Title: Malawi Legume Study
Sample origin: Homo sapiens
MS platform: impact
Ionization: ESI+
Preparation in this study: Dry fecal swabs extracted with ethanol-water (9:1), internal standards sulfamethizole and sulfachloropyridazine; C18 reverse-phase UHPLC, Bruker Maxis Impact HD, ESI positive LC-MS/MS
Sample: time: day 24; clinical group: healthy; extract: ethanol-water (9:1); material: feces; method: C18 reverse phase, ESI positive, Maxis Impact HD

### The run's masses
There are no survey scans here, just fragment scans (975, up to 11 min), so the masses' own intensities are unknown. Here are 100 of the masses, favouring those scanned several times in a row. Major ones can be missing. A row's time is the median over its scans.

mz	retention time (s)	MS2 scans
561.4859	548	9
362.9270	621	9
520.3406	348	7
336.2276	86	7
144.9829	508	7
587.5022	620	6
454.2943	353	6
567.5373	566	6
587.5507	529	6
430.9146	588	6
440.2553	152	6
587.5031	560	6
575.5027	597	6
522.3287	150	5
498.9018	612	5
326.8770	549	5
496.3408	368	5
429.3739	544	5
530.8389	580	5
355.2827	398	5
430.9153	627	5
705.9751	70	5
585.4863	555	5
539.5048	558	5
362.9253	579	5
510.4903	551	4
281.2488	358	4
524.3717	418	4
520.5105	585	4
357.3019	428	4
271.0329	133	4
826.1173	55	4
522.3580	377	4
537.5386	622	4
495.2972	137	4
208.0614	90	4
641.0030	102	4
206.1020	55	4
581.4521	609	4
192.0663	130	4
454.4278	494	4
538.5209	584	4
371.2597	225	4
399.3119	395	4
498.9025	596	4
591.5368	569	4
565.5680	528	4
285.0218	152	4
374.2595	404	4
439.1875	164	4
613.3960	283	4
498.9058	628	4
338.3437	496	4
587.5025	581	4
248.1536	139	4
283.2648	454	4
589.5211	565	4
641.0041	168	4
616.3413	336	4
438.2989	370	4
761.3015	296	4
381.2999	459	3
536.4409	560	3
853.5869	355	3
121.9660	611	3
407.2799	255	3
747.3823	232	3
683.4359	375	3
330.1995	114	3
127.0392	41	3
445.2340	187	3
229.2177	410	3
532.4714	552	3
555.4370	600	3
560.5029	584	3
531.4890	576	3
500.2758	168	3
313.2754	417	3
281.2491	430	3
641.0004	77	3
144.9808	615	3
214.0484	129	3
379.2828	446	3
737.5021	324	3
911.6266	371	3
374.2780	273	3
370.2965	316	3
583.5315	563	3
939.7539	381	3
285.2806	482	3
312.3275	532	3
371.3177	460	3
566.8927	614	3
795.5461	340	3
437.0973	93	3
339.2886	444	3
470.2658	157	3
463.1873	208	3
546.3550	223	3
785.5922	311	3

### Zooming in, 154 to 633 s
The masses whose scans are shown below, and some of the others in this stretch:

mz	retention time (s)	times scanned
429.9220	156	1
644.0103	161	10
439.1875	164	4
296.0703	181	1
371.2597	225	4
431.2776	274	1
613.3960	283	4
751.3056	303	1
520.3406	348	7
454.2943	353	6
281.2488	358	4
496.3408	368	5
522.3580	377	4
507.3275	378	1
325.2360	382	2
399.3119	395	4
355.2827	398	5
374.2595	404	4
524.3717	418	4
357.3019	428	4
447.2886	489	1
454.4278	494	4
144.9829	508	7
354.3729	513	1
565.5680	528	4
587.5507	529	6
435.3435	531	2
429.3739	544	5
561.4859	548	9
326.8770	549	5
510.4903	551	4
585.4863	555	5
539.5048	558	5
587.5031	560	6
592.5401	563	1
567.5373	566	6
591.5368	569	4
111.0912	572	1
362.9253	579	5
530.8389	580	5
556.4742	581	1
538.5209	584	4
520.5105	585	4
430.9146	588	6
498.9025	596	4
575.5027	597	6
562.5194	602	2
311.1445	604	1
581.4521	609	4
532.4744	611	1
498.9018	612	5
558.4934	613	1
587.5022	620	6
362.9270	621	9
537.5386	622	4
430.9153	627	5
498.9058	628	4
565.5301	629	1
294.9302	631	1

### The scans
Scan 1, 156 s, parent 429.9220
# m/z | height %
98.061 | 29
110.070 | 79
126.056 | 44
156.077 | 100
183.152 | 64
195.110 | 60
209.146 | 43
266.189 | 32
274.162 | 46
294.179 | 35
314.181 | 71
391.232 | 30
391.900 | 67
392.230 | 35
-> Low-mass fragments fit 126.056 C6H8NO2+.

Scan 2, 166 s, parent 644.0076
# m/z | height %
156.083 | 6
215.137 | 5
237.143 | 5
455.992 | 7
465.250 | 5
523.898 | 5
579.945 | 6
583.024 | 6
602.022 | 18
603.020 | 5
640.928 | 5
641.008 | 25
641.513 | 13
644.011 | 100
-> Unassigned.

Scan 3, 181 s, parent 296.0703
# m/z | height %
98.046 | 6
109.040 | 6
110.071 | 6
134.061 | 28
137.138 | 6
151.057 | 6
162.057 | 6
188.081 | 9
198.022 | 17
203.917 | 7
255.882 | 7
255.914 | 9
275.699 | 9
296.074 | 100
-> Low-mass fragments fit 109.040 C5H5N2O+.

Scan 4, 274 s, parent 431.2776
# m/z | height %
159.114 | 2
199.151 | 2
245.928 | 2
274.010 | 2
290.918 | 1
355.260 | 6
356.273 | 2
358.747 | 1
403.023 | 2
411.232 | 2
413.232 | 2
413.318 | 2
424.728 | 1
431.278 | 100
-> Ion formula probably C24H40NaO5+.

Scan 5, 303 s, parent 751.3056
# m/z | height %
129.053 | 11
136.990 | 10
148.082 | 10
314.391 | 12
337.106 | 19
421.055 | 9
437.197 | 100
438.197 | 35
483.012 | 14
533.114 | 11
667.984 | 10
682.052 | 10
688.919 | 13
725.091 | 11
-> Unassigned.

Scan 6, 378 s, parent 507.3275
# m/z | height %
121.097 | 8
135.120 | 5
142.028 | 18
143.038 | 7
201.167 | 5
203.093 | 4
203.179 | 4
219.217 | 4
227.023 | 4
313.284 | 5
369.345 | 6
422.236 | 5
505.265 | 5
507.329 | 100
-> Low-mass fragments fit 121.097 C4H13N2O2+.

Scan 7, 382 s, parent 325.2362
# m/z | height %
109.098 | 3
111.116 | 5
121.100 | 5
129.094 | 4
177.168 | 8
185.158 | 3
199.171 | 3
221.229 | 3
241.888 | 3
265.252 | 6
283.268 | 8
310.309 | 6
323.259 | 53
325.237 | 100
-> Composition C17H34NaO4+; not identified further. Another ion of the same compound would help confirm this.

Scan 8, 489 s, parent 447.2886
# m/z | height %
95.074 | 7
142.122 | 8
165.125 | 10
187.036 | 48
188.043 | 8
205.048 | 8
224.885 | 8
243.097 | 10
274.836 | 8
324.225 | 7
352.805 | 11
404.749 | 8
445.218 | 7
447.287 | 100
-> Ion formula probably C28H40NaO3+. A better scan would help confirm this.

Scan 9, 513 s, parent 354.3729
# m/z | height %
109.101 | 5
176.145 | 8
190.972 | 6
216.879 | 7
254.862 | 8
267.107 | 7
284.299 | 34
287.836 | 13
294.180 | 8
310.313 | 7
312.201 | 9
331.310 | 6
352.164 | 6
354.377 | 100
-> Ion formula probably C23H48NO+. A better scan would help confirm this.

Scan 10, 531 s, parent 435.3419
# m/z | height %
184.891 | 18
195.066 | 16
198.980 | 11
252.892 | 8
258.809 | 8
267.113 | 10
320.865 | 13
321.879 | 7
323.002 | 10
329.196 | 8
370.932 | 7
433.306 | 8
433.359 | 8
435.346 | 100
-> Ion formula probably C25H48NaO4+. Another ion of the same compound would help confirm this.

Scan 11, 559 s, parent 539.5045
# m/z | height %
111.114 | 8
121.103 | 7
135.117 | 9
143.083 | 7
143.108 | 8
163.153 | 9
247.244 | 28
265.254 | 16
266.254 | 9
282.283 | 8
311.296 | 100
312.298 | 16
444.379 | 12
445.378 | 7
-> Ion formula probably C34H67O4+. A better scan would help confirm this. Confidence 0.86.
Peak formulas, by exact mass: 135.117: C10H15+ | 143.108: C8H15O2+ | 247.244: C18H31+ | 265.254: C18H33O+ | 311.296: C20H39O2+

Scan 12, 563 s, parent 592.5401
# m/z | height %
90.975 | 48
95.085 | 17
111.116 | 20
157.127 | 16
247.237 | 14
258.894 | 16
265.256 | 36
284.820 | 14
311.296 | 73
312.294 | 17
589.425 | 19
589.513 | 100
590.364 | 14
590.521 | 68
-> Ion formula probably C38H71O4+. The selected precursor is its M+1 isotope peak.

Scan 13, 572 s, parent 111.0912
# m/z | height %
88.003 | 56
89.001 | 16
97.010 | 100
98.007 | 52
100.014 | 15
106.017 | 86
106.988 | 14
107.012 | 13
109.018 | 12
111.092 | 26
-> Ion formula probably C6H11N2+. A better scan would help confirm this. Some main peaks are unassigned, so the spectrum may be mixed.

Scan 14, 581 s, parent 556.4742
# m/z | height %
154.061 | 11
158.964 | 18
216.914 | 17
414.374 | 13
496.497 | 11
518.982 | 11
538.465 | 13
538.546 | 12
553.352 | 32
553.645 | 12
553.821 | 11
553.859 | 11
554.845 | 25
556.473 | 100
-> Ion formula probably C36H62NO3+. A better scan would help confirm this. Some main peaks are unassigned, so the spectrum may be mixed.

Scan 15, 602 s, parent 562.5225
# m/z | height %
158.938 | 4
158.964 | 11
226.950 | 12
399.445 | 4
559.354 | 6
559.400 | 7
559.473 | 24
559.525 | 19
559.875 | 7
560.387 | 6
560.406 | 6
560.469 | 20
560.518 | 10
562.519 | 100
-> Ion formula probably C36H68NO3+. A better scan would help confirm this.

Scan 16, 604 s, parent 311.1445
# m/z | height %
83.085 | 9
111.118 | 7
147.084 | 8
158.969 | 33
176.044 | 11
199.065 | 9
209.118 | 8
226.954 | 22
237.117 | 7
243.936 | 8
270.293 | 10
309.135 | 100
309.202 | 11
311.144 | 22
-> Low-mass fragments fit 111.118 C8H15+, 83.085 C6H11+.

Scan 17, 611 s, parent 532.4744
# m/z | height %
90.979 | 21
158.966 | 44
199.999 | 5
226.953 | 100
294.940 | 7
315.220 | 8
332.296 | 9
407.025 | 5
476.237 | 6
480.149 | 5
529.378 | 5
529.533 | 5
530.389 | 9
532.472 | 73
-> Ion formula probably C34H62NO3+. A better scan would help confirm this. Some main peaks are unassigned, so the spectrum may be mixed.

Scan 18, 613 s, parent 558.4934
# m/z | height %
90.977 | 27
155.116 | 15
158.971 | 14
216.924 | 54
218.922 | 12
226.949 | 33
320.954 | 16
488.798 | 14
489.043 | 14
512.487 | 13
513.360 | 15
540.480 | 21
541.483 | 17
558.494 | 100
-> Ion formula probably C36H64NO3+. A better scan would help confirm this. Some main peaks are unassigned, so the spectrum may be mixed.

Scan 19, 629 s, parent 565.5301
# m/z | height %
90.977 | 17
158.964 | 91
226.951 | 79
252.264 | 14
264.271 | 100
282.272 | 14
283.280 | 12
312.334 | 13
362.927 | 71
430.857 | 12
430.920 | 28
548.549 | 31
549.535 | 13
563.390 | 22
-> Ion formula probably C35H69N2O3+. Some main peaks are unassigned, so the spectrum may be mixed.

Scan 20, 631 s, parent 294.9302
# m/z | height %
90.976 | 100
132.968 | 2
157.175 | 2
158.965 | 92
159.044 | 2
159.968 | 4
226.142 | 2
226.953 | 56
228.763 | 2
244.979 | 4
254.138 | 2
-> Reads as inorganic or metal-containing ion. Confidence 0.80.

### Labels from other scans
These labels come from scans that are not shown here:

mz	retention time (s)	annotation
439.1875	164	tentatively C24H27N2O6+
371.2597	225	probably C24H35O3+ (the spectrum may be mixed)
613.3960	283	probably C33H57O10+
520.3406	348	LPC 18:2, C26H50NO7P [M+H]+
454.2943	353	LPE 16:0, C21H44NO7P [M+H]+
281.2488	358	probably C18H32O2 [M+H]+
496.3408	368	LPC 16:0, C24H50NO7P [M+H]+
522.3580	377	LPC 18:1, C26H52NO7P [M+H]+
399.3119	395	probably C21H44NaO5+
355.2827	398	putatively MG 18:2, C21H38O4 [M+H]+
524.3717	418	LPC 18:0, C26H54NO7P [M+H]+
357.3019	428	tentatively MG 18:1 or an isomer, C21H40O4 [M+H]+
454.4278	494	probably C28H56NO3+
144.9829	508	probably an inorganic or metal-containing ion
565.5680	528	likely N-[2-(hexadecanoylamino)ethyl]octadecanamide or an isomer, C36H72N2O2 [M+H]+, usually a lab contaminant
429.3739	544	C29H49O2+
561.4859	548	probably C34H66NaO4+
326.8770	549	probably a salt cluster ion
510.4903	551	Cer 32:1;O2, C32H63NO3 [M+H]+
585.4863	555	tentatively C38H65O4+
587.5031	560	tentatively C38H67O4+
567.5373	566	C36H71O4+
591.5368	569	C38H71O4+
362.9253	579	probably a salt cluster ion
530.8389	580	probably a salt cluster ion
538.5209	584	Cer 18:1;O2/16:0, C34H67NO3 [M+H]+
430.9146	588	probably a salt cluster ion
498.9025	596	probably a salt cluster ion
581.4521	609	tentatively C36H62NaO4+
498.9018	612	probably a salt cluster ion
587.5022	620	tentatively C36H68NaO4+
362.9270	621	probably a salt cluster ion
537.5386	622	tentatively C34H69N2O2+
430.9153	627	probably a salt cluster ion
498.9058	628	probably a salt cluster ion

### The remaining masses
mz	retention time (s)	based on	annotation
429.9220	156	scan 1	not assigned
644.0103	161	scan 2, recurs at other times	not assigned (perhaps background, or a peak's tail)
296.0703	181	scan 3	not assigned
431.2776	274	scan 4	tentatively C24H40NaO5+
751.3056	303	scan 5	not assigned
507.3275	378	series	probably a PEG-type polymer or detergent, one of a series 44.026 Da apart in neutral mass
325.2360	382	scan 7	probably C17H34NaO4+
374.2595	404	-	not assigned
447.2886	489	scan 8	tentatively C28H40NaO3+
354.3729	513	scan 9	tentatively C23H48NO+
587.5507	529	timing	probably [M+Na]+ of the molecule that gives 565.5680 (likely N-[2-(hexadecanoylamino)ethyl]octadecanamide or an isomer), usually a lab contaminant
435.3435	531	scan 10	tentatively C25H48NaO4+
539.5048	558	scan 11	tentatively C34H67O4+
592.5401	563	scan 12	perhaps an isotope peak of C38H71O4+
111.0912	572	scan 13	tentatively C6H11N2+ (the spectrum may be mixed)
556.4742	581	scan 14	tentatively C36H62NO3+ (the spectrum may be mixed)
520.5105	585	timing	probably [M+H-H2O]+ of the molecule that gives 538.5209 (Cer 18:1;O2/16:0)
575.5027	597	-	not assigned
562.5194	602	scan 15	tentatively C36H68NO3+
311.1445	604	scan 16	not assigned
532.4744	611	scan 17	tentatively C34H62NO3+ (the spectrum may be mixed)
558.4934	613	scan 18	tentatively C36H64NO3+ (the spectrum may be mixed)
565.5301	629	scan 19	tentatively C35H69N2O3+ (the spectrum may be mixed)
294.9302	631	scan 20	probably an inorganic or metal-containing ion

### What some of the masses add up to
- At 528 s, 2 masses probably come from one molecule, likely N-[2-(hexadecanoylamino)ethyl]octadecanamide or an isomer (C36H72N2O2), usually a lab contaminant: 565.5680 [M+H]+ and 587.5507 [M+Na]+.
- At 584 s, 2 masses probably come from one molecule, Cer 18:1;O2/16:0 (C34H67NO3): 538.5209 [M+H]+ and 520.5105 [M+H-H2O]+.